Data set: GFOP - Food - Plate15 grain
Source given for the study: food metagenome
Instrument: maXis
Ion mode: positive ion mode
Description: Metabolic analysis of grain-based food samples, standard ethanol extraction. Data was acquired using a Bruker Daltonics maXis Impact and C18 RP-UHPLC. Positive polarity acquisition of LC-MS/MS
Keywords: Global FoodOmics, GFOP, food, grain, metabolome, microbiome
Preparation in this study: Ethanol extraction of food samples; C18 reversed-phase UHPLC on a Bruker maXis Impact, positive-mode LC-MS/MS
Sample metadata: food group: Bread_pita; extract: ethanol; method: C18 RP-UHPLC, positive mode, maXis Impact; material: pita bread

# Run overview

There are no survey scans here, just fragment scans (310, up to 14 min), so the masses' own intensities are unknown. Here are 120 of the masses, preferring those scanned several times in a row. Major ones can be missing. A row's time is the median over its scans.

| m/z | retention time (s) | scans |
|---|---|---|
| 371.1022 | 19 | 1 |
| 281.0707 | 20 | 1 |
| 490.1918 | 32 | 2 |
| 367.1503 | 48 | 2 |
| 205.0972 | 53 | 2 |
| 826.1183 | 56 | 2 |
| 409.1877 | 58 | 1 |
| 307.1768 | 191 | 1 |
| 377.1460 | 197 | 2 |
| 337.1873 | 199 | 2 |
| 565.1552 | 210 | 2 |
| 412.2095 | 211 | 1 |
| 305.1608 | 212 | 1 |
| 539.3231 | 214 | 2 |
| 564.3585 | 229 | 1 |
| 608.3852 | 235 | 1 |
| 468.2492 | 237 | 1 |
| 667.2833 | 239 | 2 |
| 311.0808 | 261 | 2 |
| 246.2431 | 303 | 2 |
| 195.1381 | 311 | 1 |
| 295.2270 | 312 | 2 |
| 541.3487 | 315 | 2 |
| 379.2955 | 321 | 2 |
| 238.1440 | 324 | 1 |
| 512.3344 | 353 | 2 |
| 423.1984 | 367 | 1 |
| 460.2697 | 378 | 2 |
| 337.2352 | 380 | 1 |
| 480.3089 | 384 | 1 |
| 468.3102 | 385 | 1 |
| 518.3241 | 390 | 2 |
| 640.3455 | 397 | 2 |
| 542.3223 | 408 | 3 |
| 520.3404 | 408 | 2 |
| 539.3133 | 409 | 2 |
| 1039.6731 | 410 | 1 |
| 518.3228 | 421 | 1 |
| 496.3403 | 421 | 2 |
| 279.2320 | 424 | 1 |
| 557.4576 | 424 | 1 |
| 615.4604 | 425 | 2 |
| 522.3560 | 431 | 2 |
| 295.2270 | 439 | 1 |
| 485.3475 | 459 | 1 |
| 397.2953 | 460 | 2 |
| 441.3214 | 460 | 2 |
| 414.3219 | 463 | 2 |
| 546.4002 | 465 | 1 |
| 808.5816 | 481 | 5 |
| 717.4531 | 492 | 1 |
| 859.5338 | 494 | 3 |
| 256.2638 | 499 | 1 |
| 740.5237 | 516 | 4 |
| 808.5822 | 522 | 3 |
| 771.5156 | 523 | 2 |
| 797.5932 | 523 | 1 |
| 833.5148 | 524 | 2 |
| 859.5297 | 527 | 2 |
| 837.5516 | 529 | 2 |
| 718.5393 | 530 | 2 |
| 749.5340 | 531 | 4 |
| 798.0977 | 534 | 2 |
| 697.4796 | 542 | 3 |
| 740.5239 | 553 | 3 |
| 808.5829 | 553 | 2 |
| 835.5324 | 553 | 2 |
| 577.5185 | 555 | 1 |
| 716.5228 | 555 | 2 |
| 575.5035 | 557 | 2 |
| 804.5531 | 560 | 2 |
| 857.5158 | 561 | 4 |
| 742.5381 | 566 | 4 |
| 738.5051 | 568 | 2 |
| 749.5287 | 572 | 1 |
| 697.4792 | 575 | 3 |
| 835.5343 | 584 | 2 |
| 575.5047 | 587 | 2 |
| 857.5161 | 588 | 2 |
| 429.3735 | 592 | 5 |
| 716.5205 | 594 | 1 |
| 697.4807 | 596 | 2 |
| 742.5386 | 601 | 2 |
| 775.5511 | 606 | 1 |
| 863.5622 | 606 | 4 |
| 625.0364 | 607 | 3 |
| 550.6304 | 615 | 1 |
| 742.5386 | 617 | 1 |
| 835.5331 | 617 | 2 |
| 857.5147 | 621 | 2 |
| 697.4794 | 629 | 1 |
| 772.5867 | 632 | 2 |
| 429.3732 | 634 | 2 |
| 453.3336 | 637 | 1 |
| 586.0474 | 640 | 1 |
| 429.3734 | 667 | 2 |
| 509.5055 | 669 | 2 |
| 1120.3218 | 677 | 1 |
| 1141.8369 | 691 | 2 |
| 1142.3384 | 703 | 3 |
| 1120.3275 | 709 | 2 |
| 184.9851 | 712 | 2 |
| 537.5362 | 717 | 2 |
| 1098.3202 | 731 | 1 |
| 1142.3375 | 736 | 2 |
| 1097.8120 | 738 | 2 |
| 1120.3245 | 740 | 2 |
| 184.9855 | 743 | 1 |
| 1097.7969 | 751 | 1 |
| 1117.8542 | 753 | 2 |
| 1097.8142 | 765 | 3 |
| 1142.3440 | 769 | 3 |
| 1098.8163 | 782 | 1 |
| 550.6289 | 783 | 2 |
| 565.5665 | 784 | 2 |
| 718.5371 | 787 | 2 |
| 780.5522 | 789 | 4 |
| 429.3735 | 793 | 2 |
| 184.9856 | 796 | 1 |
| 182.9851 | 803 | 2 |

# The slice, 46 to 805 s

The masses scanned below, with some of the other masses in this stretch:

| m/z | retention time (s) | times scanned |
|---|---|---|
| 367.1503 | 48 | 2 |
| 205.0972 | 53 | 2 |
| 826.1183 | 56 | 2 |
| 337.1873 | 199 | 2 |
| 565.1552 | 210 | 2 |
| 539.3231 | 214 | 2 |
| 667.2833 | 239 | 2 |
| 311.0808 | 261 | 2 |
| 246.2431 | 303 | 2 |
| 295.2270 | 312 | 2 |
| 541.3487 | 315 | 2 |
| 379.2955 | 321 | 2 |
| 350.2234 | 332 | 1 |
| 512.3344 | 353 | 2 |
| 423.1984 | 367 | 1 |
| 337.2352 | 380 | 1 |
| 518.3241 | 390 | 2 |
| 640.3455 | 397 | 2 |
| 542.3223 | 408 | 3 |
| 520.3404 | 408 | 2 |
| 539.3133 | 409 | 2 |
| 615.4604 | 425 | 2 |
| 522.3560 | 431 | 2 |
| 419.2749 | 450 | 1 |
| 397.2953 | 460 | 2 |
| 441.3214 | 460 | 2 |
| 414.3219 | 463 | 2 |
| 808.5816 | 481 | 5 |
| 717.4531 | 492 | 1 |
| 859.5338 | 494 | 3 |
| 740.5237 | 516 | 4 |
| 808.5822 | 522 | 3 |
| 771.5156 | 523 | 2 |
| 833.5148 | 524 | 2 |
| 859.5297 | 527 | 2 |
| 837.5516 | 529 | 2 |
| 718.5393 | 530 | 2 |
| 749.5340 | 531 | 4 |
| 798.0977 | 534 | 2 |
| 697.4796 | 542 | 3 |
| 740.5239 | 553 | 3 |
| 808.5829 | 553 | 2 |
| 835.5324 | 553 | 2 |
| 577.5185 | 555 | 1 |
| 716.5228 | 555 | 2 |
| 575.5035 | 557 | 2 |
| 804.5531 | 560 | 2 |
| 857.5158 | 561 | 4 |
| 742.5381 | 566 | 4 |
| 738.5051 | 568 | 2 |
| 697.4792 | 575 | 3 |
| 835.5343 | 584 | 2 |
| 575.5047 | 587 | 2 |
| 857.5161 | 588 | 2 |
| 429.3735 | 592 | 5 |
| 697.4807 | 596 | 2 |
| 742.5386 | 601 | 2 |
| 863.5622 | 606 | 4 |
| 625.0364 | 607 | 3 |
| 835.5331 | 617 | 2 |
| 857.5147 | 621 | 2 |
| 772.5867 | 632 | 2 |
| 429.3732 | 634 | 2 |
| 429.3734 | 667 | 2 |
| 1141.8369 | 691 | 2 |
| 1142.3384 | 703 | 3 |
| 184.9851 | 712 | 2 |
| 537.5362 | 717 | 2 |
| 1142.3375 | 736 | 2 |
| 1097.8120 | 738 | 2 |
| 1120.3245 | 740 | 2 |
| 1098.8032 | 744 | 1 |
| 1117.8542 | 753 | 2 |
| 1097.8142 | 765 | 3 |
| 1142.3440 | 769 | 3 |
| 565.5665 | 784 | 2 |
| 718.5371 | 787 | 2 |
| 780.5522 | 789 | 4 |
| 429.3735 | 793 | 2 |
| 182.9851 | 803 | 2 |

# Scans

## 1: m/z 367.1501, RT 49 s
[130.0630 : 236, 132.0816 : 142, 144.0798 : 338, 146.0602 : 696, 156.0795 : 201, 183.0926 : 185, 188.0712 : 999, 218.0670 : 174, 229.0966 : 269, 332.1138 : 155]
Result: [M+H]+ of C17H22N2O7, probably 1-beta-D-Glucopyranosyl-L-tryptophan, NC(Cc1cn(C2OC(CO)C(O)C(O)C2O)c2ccccc12)C(=O)O. Class: Nucleoside and nucleotide analogues.
Fragment ions:
  m/z 132.0816 C9H10N+
  m/z 146.0602 C9H8NO+
  m/z 183.0926 C12H11N2+
  m/z 188.0712 C11H10NO2+
  m/z 218.0670 C8H12NO6+
  m/z 229.0966 C13H13N2O2+
  m/z 332.1138 C17H18NO6+ loss of H2O + NH3
Ranked candidates for C17H22N2O7 [M+H]+:
  1-beta-D-Glucopyranosyl-L-tryptophan, NC(Cc1cn(C2OC(CO)C(O)C(O)C2O)c2ccccc12)C(=O)O, p=0.71
  Tryptophan 2-C-mannoside, NC(Cc1c(C2OC(CO)C(O)C(O)C2O)[nH]c2ccccc12)C(=O)O, p=0.09
  not listed, p=0.20

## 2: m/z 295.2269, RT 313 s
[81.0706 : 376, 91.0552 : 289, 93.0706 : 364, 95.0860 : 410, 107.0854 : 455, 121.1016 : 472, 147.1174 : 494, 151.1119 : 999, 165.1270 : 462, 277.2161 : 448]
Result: Tentatively the lipid FA 18:3;O (C18H30O3, [M+H]+).
Fragment ions:
  m/z 81.0706 C6H9+
  m/z 91.0552 C7H7+
  m/z 93.0706 C7H9+
  m/z 95.0860 C7H11+
  m/z 107.0854 C8H11+
  m/z 121.1016 C9H13+
  m/z 147.1174 C11H15+
  m/z 151.1119 C10H15O+
  m/z 165.1270 C11H17O+
  m/z 277.2161 C18H29O2+ loss of H2O

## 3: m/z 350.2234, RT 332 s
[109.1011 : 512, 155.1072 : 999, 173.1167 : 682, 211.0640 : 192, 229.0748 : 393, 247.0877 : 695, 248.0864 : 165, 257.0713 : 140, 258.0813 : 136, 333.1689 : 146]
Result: Fragments with one fitting formula: 109.1011 C8H13+. No formula scored well. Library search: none.

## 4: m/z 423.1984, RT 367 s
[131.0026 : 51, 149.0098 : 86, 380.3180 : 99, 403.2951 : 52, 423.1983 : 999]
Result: Best ion formula, uncertain: C20H32NaO8+. Another ion of the same compound would help confirm this.

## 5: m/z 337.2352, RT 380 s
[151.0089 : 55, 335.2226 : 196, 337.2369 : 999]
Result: Best ion formula, uncertain: C18H34NaO4+. Another ion of the same compound would help confirm this.

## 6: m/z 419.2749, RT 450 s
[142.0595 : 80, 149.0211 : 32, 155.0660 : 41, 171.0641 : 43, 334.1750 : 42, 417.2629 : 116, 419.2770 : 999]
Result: Best ion formula, uncertain: C23H40NaO5+. A better scan would help confirm this.

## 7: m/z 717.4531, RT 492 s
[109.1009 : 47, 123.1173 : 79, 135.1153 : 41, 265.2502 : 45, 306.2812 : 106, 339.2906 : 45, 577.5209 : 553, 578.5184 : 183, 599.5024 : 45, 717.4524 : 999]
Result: Fragments with one fitting formula: 123.1173 C9H15+, 109.1009 C8H13+. No formula scored well. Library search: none.

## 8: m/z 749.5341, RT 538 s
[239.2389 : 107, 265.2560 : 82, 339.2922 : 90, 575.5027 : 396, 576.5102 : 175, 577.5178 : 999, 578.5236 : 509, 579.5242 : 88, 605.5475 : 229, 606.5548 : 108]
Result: C40H78O10P+; most likely C40H77O10P as [M+H]+. No structure assigned. A better scan would help confirm this.
Fragment ions:
  m/z 575.5027 C37H67O4+
  m/z 576.5102 C37H68O4+•
  m/z 577.5178 C37H69O4+

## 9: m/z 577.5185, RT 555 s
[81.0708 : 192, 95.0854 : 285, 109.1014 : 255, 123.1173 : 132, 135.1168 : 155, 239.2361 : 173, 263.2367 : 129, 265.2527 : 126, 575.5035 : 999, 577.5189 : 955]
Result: The ion is C37H69O4+. Class: Glycerolipids.
Fragment ions:
  m/z 81.0708 C6H9+
  m/z 95.0854 C7H11+
  m/z 109.1014 C8H13+
  m/z 123.1173 C9H15+
  m/z 135.1168 C10H15+
  m/z 263.2367 C18H31O+
  m/z 265.2527 C18H33O+
  m/z 577.5189 C37H69O4+ (precursor)

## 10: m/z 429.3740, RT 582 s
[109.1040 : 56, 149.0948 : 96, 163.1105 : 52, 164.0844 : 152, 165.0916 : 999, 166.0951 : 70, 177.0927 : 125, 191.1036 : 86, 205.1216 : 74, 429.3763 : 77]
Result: The ion is C29H49O2+. Class: Prenol lipids. A better scan would help confirm this.
Fragment ions:
  m/z 165.0916 C10H13O2+
  m/z 205.1216 C13H17O2+
  m/z 429.3763 C29H49O2+ (precursor)

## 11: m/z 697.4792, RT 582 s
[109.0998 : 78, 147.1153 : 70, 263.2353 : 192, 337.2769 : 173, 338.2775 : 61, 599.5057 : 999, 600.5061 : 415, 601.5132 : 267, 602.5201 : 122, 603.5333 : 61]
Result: Best ion formula, uncertain: C39H70O8P+. A better scan would help confirm this.

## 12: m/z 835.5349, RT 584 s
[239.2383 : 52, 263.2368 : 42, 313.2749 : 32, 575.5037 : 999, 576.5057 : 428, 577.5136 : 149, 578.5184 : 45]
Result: Tentatively the lipid PI 34:2 (C43H79O13P, [M+H]+).
Fragment ions:
  m/z 263.2368 C18H31O+
  m/z 575.5037 C37H67O4+

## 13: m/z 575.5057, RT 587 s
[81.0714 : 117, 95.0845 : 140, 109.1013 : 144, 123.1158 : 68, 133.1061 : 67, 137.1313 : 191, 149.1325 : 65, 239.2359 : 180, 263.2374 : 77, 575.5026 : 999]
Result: The ion is C37H67O4+. A better scan would help confirm this.

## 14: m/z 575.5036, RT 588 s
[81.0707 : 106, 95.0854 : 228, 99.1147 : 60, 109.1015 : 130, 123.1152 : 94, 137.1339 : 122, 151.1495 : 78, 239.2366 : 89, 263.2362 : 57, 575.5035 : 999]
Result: C37H67O4+; most likely C37H68O5 as [M+H-H2O]+. No structure assigned. Class: Glycerolipids.
Fragment ions:
  m/z 81.0707 C6H9+
  m/z 95.0854 C7H11+
  m/z 109.1015 C8H13+
  m/z 239.2366 C16H31O+
  m/z 263.2362 C18H31O+
  m/z 575.5035 C37H67O4+ (precursor)

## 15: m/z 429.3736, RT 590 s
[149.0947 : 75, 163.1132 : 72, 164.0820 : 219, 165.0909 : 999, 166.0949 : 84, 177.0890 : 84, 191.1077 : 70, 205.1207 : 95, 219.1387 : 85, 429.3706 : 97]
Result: C29H49O2+; most likely C29H48O2 as [M+H]+. No structure assigned. Class: Prenol lipids. A better scan would help confirm this.
Fragment ions:
  m/z 165.0909 C10H13O2+
  m/z 191.1077 C12H15O2+
  m/z 219.1387 C14H19O2+
  m/z 429.3706 C29H49O2+ (precursor)
Ranked candidates for C29H48O2 [M+H]+:
  Cc1c(C)c2c(c(C)c1O)CCC(C)(C=CCC(C)CCCC(C)CCCC(C)C)O2, p=0.17
  Cc1c(C)c2c(c(C)c1O)CCC(C)(CCCC(C)CCCC(C)CCC1CC1C)O2, p=0.05
  C=C(C)C(CCC(C)CCCC(C)C)CCC1(C)CCc2c(C)c(O)c(C)c(C)c2O1, p=0.04
  CCCCCCCCCCCCCC=CCC1(C)CCc2c(C)c(O)c(C)c(C)c2O1, p=0.03
  not listed, p=0.71

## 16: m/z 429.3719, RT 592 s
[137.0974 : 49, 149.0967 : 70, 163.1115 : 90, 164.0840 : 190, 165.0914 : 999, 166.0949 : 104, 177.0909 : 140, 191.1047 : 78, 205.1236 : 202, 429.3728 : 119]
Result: C29H49O2+; most likely C29H48O2 as [M+H]+. No structure assigned. Class: Prenol lipids.
Fragment ions:
  m/z 149.0967 C10H13O+
  m/z 163.1115 C11H15O+
  m/z 164.0840 C10H12O2+•
  m/z 165.0914 C10H13O2+
  m/z 177.0909 C11H13O2+
  m/z 429.3728 C29H49O2+ (precursor)

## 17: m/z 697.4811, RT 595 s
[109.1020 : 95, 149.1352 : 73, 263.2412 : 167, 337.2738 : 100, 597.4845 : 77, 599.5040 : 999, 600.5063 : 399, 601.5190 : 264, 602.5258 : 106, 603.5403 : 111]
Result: Tentatively the lipid PA 36:4 (C39H69O8P, [M+H]+).
Fragment ions:
  m/z 109.1020 C8H13+
  m/z 337.2738 C21H37O3+
  m/z 599.5040 C39H67O4+ loss of H3PO4
  m/z 601.5190 C39H69O4+ loss of HO4P
  m/z 602.5258 C39H70O4+•

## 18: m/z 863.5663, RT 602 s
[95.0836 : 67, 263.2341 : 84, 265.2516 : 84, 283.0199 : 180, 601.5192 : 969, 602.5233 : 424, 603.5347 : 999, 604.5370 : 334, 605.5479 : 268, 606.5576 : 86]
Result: C45H84O13P+; most likely C45H83O13P as [M+H]+. No structure assigned.
Fragment ions:
  m/z 601.5192 C39H69O4+
  m/z 603.5347 C39H71O4+

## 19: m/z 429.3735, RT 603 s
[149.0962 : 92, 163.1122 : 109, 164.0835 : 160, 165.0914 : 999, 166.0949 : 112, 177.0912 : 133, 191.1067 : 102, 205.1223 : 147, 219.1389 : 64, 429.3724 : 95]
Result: C29H49O2+; most likely C29H48O2 as [M+H]+. No structure assigned. Class: Prenol lipids.
Fragment ions:
  m/z 149.0962 C10H13O+
  m/z 163.1122 C11H15O+
  m/z 164.0835 C10H12O2+•
  m/z 165.0914 C10H13O2+
  m/z 177.0912 C11H13O2+
  m/z 191.1067 C12H15O2+
  m/z 205.1223 C13H17O2+
  m/z 219.1389 C14H19O2+
  m/z 429.3724 C29H49O2+ (precursor)

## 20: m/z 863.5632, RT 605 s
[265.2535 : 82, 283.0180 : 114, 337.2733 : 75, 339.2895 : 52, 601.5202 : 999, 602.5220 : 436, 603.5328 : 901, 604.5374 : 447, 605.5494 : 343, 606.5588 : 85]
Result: C45H84O13P+; most likely C45H83O13P as [M+H]+. No structure assigned.
Fragment ions:
  m/z 265.2535 C18H33O+
  m/z 337.2733 C21H37O3+
  m/z 339.2895 C21H39O3+
  m/z 601.5202 C39H69O4+
  m/z 605.5494 C39H73O4+

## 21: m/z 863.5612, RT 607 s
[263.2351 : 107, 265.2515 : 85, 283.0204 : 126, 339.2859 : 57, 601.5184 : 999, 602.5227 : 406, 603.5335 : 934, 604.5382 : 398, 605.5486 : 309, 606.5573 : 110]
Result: C45H84O13P+; most likely C45H83O13P as [M+H]+. No structure assigned.
Fragment ions:
  m/z 601.5184 C39H69O4+
  m/z 603.5335 C39H71O4+
  m/z 605.5486 C39H73O4+

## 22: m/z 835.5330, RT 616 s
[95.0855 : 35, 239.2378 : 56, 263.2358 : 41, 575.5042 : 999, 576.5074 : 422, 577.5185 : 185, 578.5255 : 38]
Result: Tentatively the lipid PI 34:2 (C43H79O13P, [M+H]+).
Fragment ions:
  m/z 239.2378 C16H31O+
  m/z 575.5042 C37H67O4+
  m/z 577.5185 C37H69O4+

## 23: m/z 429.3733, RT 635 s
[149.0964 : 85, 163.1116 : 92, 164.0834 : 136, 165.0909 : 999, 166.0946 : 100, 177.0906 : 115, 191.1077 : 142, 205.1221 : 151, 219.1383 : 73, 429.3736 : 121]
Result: C29H49O2+; most likely C29H48O2 as [M+H]+. No structure assigned. Class: Prenol lipids.
Fragment ions:
  m/z 149.0964 C10H13O+
  m/z 163.1116 C11H15O+
  m/z 164.0834 C10H12O2+•
  m/z 165.0909 C10H13O2+
  m/z 177.0906 C11H13O2+
  m/z 191.1077 C12H15O2+
  m/z 205.1221 C13H17O2+
  m/z 219.1383 C14H19O2+
  m/z 429.3736 C29H49O2+ (precursor)

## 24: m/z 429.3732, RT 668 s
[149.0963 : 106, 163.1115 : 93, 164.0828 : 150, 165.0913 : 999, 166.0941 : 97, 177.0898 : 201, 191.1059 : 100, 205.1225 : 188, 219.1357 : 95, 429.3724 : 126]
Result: Best ion formula, uncertain: C29H49O2+. A better scan would help confirm this.
Fragment ions:
  m/z 149.0963 C10H13O+
  m/z 163.1115 C11H15O+
  m/z 164.0828 C10H12O2+•
  m/z 165.0913 C10H13O2+
  m/z 191.1059 C12H15O2+
  m/z 205.1225 C13H17O2+
  m/z 429.3724 C29H49O2+ (precursor)

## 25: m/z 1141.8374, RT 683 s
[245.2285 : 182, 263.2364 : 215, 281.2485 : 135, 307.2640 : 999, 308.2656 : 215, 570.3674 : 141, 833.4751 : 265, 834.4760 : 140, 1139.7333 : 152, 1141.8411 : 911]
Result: No formula scored well. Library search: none.

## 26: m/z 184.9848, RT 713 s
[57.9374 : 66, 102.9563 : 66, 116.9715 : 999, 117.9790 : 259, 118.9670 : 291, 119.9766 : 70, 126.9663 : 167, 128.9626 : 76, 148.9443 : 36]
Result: Likely inorganic or metal-containing ion.

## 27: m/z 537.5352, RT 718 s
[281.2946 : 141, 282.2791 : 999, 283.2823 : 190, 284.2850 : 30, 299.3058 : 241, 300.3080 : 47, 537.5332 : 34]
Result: Tentatively N-[2-(hexadecanoylamino)ethyl]hexadecanamide, CCCCCCCCCCCCCCCC(=O)NCCNC(=O)CCCCCCCCCCCCCCC or a related isomer (C34H68N2O2, [M+H]+). Class: Fatty Acyls.
Fragment ions:
  m/z 281.2946 C18H37N2+
  m/z 282.2791 C18H36NO+
  m/z 299.3058 C18H39N2O+
  m/z 537.5332 C34H69N2O2+ (precursor)

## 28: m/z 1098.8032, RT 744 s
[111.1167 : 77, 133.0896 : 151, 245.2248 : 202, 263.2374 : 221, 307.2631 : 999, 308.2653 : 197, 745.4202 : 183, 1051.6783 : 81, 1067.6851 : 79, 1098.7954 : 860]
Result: Fragments with one fitting formula: 111.1167 C8H15+. No formula scored well. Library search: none.

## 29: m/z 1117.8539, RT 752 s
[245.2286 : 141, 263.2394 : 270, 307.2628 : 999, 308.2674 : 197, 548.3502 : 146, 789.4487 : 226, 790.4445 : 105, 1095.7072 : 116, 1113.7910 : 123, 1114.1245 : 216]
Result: No formula scored well. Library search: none.

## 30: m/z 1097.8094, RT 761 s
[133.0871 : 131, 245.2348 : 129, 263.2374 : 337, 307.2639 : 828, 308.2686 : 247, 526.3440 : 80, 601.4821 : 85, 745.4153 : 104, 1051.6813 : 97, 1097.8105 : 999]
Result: No formula scored well. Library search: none.

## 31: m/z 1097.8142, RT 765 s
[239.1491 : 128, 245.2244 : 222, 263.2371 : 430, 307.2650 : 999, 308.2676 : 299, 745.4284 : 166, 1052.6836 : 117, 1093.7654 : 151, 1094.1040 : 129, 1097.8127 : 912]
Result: No formula scored well. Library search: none.

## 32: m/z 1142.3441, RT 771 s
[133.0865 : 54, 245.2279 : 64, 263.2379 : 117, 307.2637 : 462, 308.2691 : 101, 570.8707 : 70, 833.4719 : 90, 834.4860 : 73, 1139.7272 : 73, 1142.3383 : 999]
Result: Fragments with one fitting formula: 133.0865 C6H13O3+. No formula scored well. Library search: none.

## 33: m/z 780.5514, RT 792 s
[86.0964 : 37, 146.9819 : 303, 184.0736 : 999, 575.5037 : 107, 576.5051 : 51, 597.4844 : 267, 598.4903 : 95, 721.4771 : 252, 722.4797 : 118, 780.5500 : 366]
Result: Best ion formula, uncertain: C42H80NNaO8P+. Class: Glycerophospholipids.
Fragment ions:
  m/z 146.9819 C2H5NaO4P+
  m/z 721.4771 C39H71NaO8P+ loss of C3H9N
  m/z 780.5500 C42H80NNaO8P+ (precursor)

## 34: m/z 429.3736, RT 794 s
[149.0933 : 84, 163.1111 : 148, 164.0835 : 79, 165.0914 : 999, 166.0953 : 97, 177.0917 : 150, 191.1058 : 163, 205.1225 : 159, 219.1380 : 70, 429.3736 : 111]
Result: C29H49O2+; most likely C29H48O2 as [M+H]+. No structure assigned. Class: Prenol lipids.
Fragment ions:
  m/z 163.1111 C11H15O+
  m/z 165.0914 C10H13O2+
  m/z 177.0917 C11H13O2+
  m/z 205.1225 C13H17O2+
  m/z 219.1380 C14H19O2+
  m/z 429.3736 C29H49O2+ (precursor)

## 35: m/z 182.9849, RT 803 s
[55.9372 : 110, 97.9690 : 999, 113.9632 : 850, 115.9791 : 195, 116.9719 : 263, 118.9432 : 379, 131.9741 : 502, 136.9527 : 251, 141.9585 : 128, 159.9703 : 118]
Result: Likely inorganic or metal-containing ion.

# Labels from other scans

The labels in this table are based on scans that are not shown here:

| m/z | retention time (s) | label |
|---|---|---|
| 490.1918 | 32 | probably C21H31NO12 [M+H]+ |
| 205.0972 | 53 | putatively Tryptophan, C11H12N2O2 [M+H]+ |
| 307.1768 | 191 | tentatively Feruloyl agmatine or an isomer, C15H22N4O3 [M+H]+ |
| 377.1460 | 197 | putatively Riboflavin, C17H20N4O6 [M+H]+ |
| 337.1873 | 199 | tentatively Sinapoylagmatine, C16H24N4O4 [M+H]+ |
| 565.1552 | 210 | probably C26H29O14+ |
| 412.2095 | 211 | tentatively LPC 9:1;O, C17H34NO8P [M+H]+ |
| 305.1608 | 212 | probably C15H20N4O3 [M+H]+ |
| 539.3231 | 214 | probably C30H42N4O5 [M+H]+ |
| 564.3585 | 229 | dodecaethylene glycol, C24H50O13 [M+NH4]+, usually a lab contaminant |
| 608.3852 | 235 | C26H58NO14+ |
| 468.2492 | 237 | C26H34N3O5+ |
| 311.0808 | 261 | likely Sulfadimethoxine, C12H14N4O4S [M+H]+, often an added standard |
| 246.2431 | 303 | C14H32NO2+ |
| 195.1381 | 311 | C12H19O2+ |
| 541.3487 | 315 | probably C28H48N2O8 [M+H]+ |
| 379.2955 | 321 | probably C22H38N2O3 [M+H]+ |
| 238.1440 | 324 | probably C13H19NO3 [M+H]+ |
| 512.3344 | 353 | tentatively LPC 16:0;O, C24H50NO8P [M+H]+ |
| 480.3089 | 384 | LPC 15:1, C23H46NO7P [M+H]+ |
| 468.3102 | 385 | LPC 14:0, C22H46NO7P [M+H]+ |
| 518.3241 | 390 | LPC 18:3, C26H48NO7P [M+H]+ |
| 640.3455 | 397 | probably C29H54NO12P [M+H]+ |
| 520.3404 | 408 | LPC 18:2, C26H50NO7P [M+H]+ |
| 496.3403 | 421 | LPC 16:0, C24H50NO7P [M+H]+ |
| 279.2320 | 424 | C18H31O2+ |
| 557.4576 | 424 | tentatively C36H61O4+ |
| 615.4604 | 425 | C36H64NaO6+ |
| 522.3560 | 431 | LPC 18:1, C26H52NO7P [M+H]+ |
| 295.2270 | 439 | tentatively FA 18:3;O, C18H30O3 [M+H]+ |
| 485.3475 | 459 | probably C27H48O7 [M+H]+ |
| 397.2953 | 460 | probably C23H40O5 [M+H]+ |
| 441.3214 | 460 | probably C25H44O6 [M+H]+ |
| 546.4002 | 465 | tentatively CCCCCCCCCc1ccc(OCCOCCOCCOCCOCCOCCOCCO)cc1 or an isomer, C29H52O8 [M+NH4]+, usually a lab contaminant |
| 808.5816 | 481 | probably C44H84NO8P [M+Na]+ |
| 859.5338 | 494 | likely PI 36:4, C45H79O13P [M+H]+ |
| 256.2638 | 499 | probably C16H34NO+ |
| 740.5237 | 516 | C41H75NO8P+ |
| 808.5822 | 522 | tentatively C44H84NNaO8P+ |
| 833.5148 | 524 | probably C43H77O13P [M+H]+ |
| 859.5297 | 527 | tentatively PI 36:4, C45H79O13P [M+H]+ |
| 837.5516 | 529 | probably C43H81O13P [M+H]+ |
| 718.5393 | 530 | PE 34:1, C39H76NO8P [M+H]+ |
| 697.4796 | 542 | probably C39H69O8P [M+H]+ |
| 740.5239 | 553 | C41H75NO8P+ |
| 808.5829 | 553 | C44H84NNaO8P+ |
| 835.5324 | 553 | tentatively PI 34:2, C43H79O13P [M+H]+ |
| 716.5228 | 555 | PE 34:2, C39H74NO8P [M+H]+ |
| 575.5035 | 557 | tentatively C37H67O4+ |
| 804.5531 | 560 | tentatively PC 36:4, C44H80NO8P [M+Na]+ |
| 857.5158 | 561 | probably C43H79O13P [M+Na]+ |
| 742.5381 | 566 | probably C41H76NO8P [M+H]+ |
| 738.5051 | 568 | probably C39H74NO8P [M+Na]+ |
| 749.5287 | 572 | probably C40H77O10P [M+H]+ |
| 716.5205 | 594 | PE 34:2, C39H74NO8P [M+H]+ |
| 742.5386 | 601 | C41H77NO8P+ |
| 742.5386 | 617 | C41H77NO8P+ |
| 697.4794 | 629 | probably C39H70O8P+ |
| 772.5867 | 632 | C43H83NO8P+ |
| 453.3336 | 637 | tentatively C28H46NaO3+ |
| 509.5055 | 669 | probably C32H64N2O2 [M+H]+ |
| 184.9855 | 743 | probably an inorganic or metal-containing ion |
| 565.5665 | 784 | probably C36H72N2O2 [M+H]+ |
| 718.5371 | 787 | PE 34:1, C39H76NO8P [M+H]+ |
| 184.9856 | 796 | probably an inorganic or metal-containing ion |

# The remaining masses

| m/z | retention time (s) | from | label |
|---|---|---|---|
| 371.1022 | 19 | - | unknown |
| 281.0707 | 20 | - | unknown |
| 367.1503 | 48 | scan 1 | likely 1-beta-D-Glucopyranosyl-L-tryptophan, C17H22N2O7 [M+H]+ |
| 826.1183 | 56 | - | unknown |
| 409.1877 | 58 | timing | probably [2M+H]+ of the molecule that gives 205.0972 (putatively Tryptophan) |
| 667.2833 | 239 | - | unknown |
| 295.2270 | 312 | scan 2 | tentatively FA 18:3;O, C18H30O3 [M+H]+ |
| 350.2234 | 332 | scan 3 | unknown |
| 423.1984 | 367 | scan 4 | tentatively C20H32NaO8+ |
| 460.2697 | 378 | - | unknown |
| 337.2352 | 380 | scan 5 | tentatively C18H34NaO4+ |
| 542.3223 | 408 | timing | probably [M+Na]+ of the molecule that gives 520.3404 (LPC 18:2) |
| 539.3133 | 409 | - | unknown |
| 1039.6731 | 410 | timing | probably [2M+H]+ of the molecule that gives 520.3404 (LPC 18:2) |
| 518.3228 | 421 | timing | probably [M+Na]+ of the molecule that gives 496.3403 (LPC 16:0) |
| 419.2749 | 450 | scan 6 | tentatively C23H40NaO5+ |
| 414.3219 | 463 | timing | probably [M+NH4]+ of the molecule that gives 397.2953 (C23H40O5) |
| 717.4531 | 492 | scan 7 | unknown |
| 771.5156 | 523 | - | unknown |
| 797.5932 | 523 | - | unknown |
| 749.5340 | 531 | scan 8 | probably C40H77O10P [M+H]+ |
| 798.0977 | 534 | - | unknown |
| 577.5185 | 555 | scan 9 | C37H69O4+ |
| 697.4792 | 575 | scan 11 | tentatively C39H70O8P+ |
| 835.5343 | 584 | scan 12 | tentatively PI 34:2, C43H79O13P [M+H]+ |
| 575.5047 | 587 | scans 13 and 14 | probably C37H68O5 [M+H-H2O]+ |
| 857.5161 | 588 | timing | probably [M+Na]+ of the molecule that gives 835.5343 (tentatively PI 34:2) |
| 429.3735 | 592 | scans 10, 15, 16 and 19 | probably C29H48O2 [M+H]+ |
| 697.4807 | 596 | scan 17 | tentatively PA 36:4, C39H69O8P [M+H]+ |
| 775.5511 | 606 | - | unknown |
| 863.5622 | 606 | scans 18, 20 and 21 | probably C45H83O13P [M+H]+ |
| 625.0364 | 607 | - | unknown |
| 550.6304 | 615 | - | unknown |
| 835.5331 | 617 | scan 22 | tentatively PI 34:2, C43H79O13P [M+H]+ |
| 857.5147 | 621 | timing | probably [M+Na]+ of the molecule that gives 835.5331 (tentatively PI 34:2) |
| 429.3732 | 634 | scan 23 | probably C29H48O2 [M+H]+ |
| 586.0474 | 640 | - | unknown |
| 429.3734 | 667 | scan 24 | tentatively C29H49O2+ |
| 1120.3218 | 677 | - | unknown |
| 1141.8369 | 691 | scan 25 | unknown |
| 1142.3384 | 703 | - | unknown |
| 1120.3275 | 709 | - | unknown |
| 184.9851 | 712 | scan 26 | probably an inorganic or metal-containing ion |
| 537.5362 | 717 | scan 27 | tentatively N-[2-(hexadecanoylamino)ethyl]hexadecanamide or an isomer, C34H68N2O2 [M+H]+, usually a lab contaminant |
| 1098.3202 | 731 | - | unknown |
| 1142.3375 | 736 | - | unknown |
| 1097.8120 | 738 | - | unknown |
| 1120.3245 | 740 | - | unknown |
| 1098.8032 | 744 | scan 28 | unknown |
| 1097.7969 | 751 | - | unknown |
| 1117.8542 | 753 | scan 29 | unknown |
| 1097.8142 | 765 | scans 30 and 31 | unknown |
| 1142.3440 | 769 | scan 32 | unknown |
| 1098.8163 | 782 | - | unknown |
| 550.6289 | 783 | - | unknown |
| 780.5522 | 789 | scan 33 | tentatively C42H80NNaO8P+ |
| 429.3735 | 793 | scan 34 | probably C29H48O2 [M+H]+ |
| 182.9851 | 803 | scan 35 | probably an inorganic or metal-containing ion |

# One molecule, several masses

- At 53 s, 2 masses probably come from one molecule, putatively Tryptophan (C11H12N2O2): 205.0972 [M+H]+ and 409.1877 [2M+H]+.
- At 408 s, 3 masses probably come from one molecule, LPC 18:2 (C26H50NO7P): 520.3404 [M+H]+, 542.3223 [M+Na]+ and 1039.6731 [2M+H]+.
- At 421 s, 2 masses probably come from one molecule, LPC 16:0 (C24H50NO7P): 496.3403 [M+H]+ and 518.3228 [M+Na]+.
- At 460 s, 2 masses probably come from one molecule, C23H40O5: 397.2953 [M+H]+ and 414.3219 [M+NH4]+.
- At 584 s, 2 masses probably come from one molecule, tentatively PI 34:2 (C43H79O13P): 835.5343 [M+H]+ and 857.5161 [M+Na]+.
- At 617 s, 2 masses probably come from one molecule, tentatively PI 34:2 (C43H79O13P): 835.5331 [M+H]+ and 857.5147 [M+Na]+.